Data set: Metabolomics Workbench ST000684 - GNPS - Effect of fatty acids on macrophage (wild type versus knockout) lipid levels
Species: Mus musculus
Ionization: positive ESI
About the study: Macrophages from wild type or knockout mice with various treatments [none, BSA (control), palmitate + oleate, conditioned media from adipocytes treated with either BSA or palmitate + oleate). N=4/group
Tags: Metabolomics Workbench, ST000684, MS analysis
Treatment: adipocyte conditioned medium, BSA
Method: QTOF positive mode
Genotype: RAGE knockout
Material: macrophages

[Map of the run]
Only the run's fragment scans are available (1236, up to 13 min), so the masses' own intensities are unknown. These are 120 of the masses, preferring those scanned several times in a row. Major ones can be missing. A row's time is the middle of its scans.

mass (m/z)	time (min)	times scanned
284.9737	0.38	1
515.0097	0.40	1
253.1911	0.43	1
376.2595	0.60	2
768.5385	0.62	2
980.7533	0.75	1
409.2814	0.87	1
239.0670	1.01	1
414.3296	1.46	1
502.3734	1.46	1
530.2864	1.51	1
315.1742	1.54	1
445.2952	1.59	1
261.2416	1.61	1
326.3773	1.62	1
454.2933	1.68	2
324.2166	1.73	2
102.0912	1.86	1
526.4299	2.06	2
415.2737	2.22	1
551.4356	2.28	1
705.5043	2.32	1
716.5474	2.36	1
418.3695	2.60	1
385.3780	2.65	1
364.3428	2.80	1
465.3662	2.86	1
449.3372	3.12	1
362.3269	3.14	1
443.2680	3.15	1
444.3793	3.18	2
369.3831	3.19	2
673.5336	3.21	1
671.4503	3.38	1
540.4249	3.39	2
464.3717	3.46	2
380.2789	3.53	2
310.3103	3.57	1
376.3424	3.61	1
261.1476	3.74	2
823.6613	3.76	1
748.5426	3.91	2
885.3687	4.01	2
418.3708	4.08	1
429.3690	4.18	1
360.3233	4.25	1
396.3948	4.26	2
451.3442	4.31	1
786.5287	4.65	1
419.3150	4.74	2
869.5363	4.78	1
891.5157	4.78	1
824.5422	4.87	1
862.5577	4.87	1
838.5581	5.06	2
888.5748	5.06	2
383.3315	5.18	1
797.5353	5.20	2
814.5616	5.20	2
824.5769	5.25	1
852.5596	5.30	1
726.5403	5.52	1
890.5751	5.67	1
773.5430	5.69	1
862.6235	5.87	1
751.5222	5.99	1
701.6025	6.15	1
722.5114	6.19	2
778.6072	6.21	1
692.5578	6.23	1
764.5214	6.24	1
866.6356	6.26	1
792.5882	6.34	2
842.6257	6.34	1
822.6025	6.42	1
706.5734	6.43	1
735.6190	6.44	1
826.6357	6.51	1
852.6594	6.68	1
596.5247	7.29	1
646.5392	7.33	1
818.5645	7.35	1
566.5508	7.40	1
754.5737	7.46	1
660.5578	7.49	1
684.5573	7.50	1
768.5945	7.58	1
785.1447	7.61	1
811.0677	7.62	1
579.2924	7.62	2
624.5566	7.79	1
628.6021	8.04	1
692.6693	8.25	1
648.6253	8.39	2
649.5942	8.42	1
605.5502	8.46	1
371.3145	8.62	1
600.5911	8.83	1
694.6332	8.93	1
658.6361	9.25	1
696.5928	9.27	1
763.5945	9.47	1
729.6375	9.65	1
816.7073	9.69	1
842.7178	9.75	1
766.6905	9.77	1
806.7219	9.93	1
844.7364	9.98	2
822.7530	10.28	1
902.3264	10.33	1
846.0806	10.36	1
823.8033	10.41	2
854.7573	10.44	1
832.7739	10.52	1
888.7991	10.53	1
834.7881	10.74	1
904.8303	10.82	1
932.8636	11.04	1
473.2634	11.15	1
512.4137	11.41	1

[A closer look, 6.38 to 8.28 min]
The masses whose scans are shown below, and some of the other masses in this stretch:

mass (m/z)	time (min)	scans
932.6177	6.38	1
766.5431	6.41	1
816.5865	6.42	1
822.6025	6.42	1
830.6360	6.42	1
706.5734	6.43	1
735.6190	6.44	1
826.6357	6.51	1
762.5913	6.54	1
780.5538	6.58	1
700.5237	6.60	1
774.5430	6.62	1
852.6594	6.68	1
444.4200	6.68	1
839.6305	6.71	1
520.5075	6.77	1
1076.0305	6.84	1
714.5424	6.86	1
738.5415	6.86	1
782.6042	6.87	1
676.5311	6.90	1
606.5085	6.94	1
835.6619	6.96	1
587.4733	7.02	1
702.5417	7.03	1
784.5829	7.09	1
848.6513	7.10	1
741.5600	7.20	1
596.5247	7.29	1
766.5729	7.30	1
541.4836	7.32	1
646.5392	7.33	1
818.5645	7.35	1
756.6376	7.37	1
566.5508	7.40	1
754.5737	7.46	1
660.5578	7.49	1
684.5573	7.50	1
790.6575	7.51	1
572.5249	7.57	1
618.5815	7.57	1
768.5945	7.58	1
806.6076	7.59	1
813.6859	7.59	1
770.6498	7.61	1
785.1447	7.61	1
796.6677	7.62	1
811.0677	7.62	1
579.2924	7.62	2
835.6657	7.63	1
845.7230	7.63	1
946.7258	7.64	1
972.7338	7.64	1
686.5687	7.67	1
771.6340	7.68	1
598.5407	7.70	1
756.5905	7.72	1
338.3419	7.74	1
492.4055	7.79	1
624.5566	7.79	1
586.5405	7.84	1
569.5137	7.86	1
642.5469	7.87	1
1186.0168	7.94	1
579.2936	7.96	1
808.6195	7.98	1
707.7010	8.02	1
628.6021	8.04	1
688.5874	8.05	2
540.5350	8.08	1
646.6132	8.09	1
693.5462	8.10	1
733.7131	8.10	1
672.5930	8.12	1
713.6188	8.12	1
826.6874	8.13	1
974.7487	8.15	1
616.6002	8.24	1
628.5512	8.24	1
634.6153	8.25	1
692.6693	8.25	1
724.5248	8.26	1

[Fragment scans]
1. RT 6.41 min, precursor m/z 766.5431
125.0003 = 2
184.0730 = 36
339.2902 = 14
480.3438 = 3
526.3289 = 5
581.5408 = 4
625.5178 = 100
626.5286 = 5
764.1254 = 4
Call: Composition C43H77NO8P+; not identified further. Confidence 1.00. Class: Glycerophospholipids.
Peaks:
626.5286 C37H73NO4P+
625.5178 C41H69O4+
526.3289 C28H49NO6P+
339.2902 C21H39O3+
184.0730 C5H15NO4P+

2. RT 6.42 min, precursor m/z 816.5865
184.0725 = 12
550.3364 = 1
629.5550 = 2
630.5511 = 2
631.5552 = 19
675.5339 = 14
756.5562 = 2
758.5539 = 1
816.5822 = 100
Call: ether phosphatidylcholine; PC O-40:8; C48H82NO7P; [M+H]+. Sum composition; the individual chains are not resolved.
Peaks:
816.5822 C48H83NO7P+ precursor
184.0725 C5H15NO4P+

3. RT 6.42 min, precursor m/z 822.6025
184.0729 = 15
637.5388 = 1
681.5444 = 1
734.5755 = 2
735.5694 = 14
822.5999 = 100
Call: Composition C47H85NO8P+; not identified further. Confidence 0.91. Class: Glycerophospholipids.
Peaks:
822.5999 C47H85NO8P+ precursor
735.5694 C44H80O6P+ (C3H5NO2 lost)
184.0729 C5H15NO4P+

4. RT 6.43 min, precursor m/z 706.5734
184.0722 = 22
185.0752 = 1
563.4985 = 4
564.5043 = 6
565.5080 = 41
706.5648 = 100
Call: [M+H]+ of PC O-31:0, C39H80NO7P (rule-based lipid annotation). Sum composition; the individual chains are not resolved.
Peaks:
706.5648 C39H81NO7P+ precursor
563.4985 C36H67O4+
184.0722 C5H15NO4P+

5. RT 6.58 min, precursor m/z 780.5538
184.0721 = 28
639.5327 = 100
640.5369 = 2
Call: Composition C44H79NO8P+; not identified further. Confidence 1.00. Class: Glycerophospholipids.
Peaks:
639.5327 C42H71O4+
184.0721 C5H15NO4P+

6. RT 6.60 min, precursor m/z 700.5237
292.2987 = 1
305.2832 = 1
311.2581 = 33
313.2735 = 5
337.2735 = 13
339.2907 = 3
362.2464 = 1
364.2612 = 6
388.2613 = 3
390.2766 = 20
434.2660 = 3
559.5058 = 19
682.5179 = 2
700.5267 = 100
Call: Likely formula C39H74NO7P ([M+H]+, ion C39H75NO7P+). Confidence 0.95. Class: Glycerophospholipids.
Peaks:
700.5267 C39H75NO7P+ precursor
682.5179 C39H73NO6P+ (H2O lost)
559.5058 C37H67O3+
434.2660 C21H41NO6P+
390.2766 C20H41NO4P+
388.2613 C20H39NO4P+
337.2735 C21H37O3+
313.2735 C19H37O3+
311.2581 C19H35O3+

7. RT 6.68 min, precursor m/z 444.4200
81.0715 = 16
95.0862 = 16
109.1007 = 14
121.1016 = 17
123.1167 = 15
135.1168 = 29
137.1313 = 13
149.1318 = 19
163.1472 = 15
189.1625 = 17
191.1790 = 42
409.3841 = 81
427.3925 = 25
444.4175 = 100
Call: Likely formula C30H50O ([M+NH4]+, ion C30H54NO+). Confidence 0.86. Class: Prenol lipids.
Peaks:
444.4175 C30H54NO+ precursor
427.3925 C30H51O+ (NH3 lost)
409.3841 C30H49+ (H2O + NH3 lost)
191.1790 C14H23+
189.1625 C14H21+
163.1472 C12H19+
149.1318 C11H17+
137.1313 C10H17+
135.1168 C10H15+
123.1167 C9H15+
121.1016 C9H13+
109.1007 C8H13+
95.0862 C7H11+

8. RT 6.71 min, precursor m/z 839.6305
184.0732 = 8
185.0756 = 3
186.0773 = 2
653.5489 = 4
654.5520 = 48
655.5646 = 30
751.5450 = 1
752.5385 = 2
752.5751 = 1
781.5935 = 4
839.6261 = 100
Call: Tentative composition C47H88N2O8P+.

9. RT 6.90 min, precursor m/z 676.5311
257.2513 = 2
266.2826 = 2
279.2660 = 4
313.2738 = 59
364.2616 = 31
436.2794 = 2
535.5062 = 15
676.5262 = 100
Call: A weak lead: PE O-32:1, C37H74NO7P, [M+H]+. Confidence 0.61.
Peaks:
676.5262 C37H75NO7P+ precursor
535.5062 C35H67O3+
313.2738 C19H37O3+
279.2660 C19H35O+

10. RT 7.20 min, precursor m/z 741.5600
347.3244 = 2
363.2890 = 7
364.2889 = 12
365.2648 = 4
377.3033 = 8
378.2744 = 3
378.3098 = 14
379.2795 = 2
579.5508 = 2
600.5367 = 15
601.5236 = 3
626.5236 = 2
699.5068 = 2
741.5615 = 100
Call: Tentative composition C42H79NO7P+.

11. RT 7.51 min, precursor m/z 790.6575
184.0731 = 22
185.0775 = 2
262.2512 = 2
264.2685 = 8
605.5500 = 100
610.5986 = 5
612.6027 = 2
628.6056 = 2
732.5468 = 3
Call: A weak lead: HexCer 42:3;O2, C48H89NO8, [M+H-H2O]+. Confidence 0.55.
Peaks:
605.5500 C39H73O4+
264.2685 C18H34N+

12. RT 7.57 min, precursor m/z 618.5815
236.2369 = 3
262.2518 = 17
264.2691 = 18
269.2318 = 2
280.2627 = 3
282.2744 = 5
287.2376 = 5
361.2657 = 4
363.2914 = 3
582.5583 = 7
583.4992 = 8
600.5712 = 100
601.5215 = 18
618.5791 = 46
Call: A weak lead: Cer 40:3;O2, C40H75NO3, [M+H]+. Confidence 0.56.
Peaks:
618.5791 C40H76NO3+ precursor
600.5712 C40H74NO2+ (H2O lost)
582.5583 C40H72NO+ (2 H2O lost)
287.2376 C20H31O+
264.2691 C18H34N+
262.2518 C18H32N+

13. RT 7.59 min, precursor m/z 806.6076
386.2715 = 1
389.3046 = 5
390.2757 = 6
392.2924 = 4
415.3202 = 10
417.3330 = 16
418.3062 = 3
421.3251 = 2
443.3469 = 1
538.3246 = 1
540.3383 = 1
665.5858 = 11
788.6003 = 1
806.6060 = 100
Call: Likely formula C47H84NO7P ([M+H]+, ion C47H85NO7P+). Confidence 0.93. Class: Glycerophospholipids.
Peaks:
806.6060 C47H85NO7P+ precursor
665.5858 C45H77O3+
538.3246 C29H49NO6P+
418.3062 C22H45NO4P+
417.3330 C27H45O3+
415.3202 C27H43O3+
389.3046 C25H41O3+

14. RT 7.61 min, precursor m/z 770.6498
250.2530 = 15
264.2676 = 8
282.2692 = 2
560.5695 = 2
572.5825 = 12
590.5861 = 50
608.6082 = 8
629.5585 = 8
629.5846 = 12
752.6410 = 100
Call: Likely formula C45H87NO8 ([M+H]+, ion C45H88NO8+). Confidence 0.96. Class: Sphingolipids.
Peaks:
752.6410 C45H86NO7+ (H2O lost)
629.5846 C42H77O3+
590.5861 C39H76NO2+
264.2676 C18H34N+
250.2530 C17H32N+

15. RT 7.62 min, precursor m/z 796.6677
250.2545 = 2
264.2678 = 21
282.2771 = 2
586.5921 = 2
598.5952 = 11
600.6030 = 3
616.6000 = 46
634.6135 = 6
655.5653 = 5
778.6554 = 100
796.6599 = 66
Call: Likely formula C47H89NO8 ([M+H]+, ion C47H90NO8+). Confidence 1.00. Class: Sphingolipids.
Peaks:
796.6599 C47H90NO8+ precursor
778.6554 C47H88NO7+ (H2O lost)
634.6135 C41H80NO3+
616.6000 C41H78NO2+
264.2678 C18H34N+

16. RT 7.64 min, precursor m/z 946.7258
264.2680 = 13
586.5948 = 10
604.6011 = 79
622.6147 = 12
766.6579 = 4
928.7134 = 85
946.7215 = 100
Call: Composition C52H100NO13+; not identified further. Confidence 1.00. Class: Sphingolipids.
Peaks:
946.7215 C52H100NO13+ precursor
766.6579 C46H88NO7+
622.6147 C40H80NO3+
604.6011 C40H78NO2+
264.2680 C18H34N+

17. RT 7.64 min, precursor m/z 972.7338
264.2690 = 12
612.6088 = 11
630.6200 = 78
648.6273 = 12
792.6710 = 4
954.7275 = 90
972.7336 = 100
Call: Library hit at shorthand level: Hex2Cer 18:1;O2/24:1 | C54H101NO13 | [M+H]+. Double-bond positions are not determined. Compound class: dihexosylceramide.
Peaks:
972.7336 C54H102NO13+ precursor
954.7275 C54H100NO12+ (H2O lost)
630.6200 C42H80NO2+
612.6088 C42H78NO+
264.2690 C18H34N+

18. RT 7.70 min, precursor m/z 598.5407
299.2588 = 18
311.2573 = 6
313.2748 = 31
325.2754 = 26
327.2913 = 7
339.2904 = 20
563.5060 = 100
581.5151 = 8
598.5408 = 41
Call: Composition C36H72NO5+; not identified further.

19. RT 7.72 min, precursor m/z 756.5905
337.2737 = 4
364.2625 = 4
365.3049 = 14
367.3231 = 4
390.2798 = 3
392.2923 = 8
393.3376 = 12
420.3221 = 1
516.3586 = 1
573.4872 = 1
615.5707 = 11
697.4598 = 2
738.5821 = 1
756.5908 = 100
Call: Lipid PE O-38:3 (C43H82NO7P, [M+H]+); chains and positions are not fixed. Confidence 0.97.
Peaks:
756.5908 C43H83NO7P+ precursor
738.5821 C43H81NO6P+ (H2O lost)
615.5707 C41H75O3+
573.4872 C37H65O4+
420.3221 C22H47NO4P+
390.2798 C27H36NO+
367.3231 C26H41N+•
365.3049 C23H41O3+
337.2737 C21H37O3+

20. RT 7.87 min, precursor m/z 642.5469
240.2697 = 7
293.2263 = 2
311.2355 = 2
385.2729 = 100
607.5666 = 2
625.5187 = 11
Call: Composition C41H72NO4+; not identified further. Confidence 1.00. Class: Glycerolipids.
Peaks:
625.5187 C41H69O4+ (NH3 lost)
385.2729 C25H37O3+

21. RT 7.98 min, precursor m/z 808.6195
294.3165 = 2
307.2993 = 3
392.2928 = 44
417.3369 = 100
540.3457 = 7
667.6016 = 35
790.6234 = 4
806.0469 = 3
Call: Likely formula C47H86NO7P ([M+H]+, ion C47H87NO7P+). Confidence 0.99. Class: Glycerophospholipids.
Peaks:
667.6016 C45H79O3+
540.3457 C29H51NO6P+
417.3369 C27H45O3+

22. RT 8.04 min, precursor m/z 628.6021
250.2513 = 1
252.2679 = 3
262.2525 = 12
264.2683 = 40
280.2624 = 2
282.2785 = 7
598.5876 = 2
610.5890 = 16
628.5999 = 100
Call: Composition C42H78NO2+; not identified further. Confidence 0.99. Class: Sphingolipids.
Peaks:
610.5890 C42H76NO+ (H2O lost)
598.5876 C41H76NO+ (CH2O lost)
282.2785 C18H36NO+
280.2624 C18H34NO+
264.2683 C18H34N+
262.2525 C18H32N+
252.2679 C17H34N+

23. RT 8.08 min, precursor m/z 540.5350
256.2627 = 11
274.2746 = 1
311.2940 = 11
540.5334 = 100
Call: Likely formula C34H69NO3 ([M+H]+, ion C34H70NO3+). Confidence 0.75. Class: Fatty Acyls.
Peaks:
540.5334 C34H70NO3+ precursor
311.2940 C20H39O2+
274.2746 C16H36NO2+
256.2627 C16H34NO+

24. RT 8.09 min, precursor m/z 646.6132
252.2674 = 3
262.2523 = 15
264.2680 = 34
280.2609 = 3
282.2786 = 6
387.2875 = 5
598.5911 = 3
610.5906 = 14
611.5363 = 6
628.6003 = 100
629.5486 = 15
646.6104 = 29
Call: Cer 42:3;O2, C42H79NO3, [M+H]+; ceramide by its class-specific fragments. Only the total of carbons and double bonds is known.
Peaks:
646.6104 C42H80NO3+ precursor
628.6003 C42H78NO2+ (H2O lost)
610.5906 C42H76NO+ (2 H2O lost)
282.2786 C18H36NO+
264.2680 C18H34N+
262.2523 C18H32N+

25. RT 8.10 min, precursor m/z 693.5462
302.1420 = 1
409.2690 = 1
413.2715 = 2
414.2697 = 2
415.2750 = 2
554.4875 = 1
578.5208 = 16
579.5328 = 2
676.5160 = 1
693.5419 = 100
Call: Composition C43H74NaO5+; not identified further. This ion alone may not settle the call.

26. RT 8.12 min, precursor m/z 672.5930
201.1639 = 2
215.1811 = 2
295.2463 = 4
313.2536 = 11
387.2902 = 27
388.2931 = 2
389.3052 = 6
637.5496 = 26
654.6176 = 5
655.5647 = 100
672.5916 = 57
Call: Likely formula C43H74O4 ([M+NH4]+, ion C43H78NO4+). Confidence 0.98. Class: Glycerolipids.
Peaks:
672.5916 C43H78NO4+ precursor
655.5647 C43H75O4+ (NH3 lost)
389.3052 C25H41O3+
387.2902 C25H39O3+
313.2536 C22H33O+

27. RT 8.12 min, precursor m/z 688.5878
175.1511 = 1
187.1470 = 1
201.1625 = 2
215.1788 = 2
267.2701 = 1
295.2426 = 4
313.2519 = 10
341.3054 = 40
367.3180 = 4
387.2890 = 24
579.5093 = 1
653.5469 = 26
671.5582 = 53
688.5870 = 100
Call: Lipid: DG 18:0_22:5 (C43H74O5, [M+NH4]+). Double-bond positions are not determined.
Peaks:
688.5870 C43H78NO5+ precursor
671.5582 C43H75O5+ (NH3 lost)
653.5469 C43H73O4+ (H2O + NH3 lost)
387.2890 C25H39O3+
367.3180 C23H43O3+
341.3054 C21H41O3+
313.2519 C22H33O+
295.2426 C22H31+

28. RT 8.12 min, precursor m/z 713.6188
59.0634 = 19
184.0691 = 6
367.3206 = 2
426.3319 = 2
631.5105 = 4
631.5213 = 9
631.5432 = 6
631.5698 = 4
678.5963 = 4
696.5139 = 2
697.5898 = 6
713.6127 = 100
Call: Composition C45H81N2O4+; not identified further. This ion alone may not settle the call.

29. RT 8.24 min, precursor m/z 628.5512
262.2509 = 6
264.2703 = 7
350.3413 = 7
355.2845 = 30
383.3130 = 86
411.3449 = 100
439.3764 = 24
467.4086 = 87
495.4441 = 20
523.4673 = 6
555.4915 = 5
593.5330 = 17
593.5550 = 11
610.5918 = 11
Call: Level 3: TG 34:0 | C37H70O6 | [M+NH4]+. Sum composition; the individual chains are not resolved.
Peaks:
495.4441 C34H57NO+•
467.4086 C29H55O4+
439.3764 C27H51O4+
411.3449 C25H47O4+
383.3130 C23H43O4+
355.2845 C21H39O4+
350.3413 C23H44NO+
262.2509 C18H32N+

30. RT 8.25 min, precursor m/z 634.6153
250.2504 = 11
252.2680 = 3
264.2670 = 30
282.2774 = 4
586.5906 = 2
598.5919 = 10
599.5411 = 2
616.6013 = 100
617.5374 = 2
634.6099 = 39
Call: Cer 41:2;O2, C41H79NO3, [M+H]+; ceramide by its class-specific fragments.
Peaks:
634.6099 C41H80NO3+ precursor
616.6013 C41H78NO2+ (H2O lost)
598.5919 C41H76NO+ (2 H2O lost)
282.2774 C18H36NO+
264.2670 C18H34N+

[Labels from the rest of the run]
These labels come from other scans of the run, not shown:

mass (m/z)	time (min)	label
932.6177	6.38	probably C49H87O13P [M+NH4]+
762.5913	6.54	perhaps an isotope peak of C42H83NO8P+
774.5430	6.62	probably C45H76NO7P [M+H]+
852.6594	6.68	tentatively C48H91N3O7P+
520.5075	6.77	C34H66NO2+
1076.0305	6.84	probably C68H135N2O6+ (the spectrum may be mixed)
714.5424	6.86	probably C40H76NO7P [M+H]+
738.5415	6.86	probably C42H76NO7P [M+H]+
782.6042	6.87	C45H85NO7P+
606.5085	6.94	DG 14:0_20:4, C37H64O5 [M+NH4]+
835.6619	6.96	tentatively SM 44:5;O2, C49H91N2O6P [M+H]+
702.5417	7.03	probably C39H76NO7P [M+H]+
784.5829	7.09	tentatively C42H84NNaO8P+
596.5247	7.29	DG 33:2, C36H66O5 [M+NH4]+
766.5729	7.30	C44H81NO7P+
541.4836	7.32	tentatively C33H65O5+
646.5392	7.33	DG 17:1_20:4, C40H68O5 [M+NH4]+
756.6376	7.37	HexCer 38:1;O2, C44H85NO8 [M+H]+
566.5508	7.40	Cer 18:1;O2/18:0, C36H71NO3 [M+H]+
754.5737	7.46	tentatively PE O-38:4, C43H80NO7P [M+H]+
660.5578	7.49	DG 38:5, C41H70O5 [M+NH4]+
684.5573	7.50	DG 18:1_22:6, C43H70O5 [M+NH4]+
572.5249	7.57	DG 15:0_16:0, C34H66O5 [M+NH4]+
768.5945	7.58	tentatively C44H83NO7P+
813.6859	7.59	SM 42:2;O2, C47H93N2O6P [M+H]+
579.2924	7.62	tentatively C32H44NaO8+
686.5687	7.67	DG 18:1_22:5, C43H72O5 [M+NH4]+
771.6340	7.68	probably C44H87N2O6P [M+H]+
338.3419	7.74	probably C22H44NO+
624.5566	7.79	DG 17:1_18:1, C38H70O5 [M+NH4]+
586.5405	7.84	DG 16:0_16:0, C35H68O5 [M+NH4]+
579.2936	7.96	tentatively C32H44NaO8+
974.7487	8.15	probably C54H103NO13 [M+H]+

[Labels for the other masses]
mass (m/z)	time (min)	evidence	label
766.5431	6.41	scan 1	C43H77NO8P+
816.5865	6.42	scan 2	PC O-40:8, C48H82NO7P [M+H]+
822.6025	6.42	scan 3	C47H85NO8P+
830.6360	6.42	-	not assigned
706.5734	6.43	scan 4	PC O-31:0, C39H80NO7P [M+H]+
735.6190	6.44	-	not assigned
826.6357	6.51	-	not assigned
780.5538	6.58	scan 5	C44H79NO8P+
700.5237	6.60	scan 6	probably C39H74NO7P [M+H]+
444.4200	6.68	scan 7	probably C30H50O [M+NH4]+
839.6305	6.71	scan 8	tentatively C47H88N2O8P+
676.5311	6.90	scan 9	tentatively PE O-32:1, C37H74NO7P [M+H]+
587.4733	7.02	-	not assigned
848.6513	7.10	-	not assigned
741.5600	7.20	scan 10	perhaps an isotope peak of C42H79NO7P+
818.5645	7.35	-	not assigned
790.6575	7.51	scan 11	tentatively HexCer 42:3;O2, C48H89NO8 [M+H-H2O]+
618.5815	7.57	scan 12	tentatively Cer 40:3;O2, C40H75NO3 [M+H]+
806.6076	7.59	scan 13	probably C47H84NO7P [M+H]+
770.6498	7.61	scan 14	probably C45H87NO8 [M+H]+
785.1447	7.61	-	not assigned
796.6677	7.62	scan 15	probably C47H89NO8 [M+H]+
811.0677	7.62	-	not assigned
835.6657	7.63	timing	probably [M+Na]+ of the molecule that gives 813.6859 (SM 42:2;O2)
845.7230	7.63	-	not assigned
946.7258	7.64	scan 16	C52H100NO13+
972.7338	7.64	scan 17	putatively Hex2Cer 18:1;O2/24:1, C54H101NO13 [M+H]+
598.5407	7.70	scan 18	probably C36H72NO5+
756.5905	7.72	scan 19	PE O-38:3, C43H82NO7P [M+H]+
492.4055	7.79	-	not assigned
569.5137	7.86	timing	probably [M+H]+ of the molecule that gives 586.5405 (DG 16:0_16:0)
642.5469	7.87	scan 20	C41H72NO4+
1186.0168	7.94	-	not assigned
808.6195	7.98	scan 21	probably C47H86NO7P [M+H]+
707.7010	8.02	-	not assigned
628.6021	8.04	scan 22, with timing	probably [M+H-H2O]+ of the molecule that gives 646.6132 (Cer 42:3;O2)
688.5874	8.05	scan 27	DG 18:0_22:5, C43H74O5 [M+NH4]+
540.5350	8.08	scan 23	probably C34H69NO3 [M+H]+
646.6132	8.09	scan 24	Cer 42:3;O2, C42H79NO3 [M+H]+
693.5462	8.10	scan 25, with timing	probably [M+Na]+ of the molecule that gives 688.5874 (DG 18:0_22:5)
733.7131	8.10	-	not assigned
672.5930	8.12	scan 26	probably C43H74O4 [M+NH4]+
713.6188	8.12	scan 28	probably C45H81N2O4+
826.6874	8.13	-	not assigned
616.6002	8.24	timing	probably [M+H-H2O]+ of the molecule that gives 634.6153 (Cer 41:2;O2)
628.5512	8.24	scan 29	TG 34:0, C37H70O6 [M+NH4]+
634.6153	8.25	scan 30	Cer 41:2;O2, C41H79NO3 [M+H]+
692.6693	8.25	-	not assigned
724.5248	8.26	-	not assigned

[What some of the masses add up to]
- At 7.59 min, 2 masses probably come from one molecule, SM 42:2;O2 (C47H93N2O6P): 813.6859 [M+H]+ and 835.6657 [M+Na]+.
- At 7.84 min, 2 masses probably come from one molecule, DG 16:0_16:0 (C35H68O5): 586.5405 [M+NH4]+ and 569.5137 [M+H]+.
- At 8.05 min, 2 masses probably come from one molecule, DG 18:0_22:5 (C43H74O5): 688.5874 [M+NH4]+ and 693.5462 [M+Na]+.
- At 8.09 min, 2 masses probably come from one molecule, Cer 42:3;O2 (C42H79NO3): 646.6132 [M+H]+ and 628.6021 [M+H-H2O]+.
- At 8.25 min, 2 masses probably come from one molecule, Cer 41:2;O2 (C41H79NO3): 634.6153 [M+H]+ and 616.6002 [M+H-H2O]+.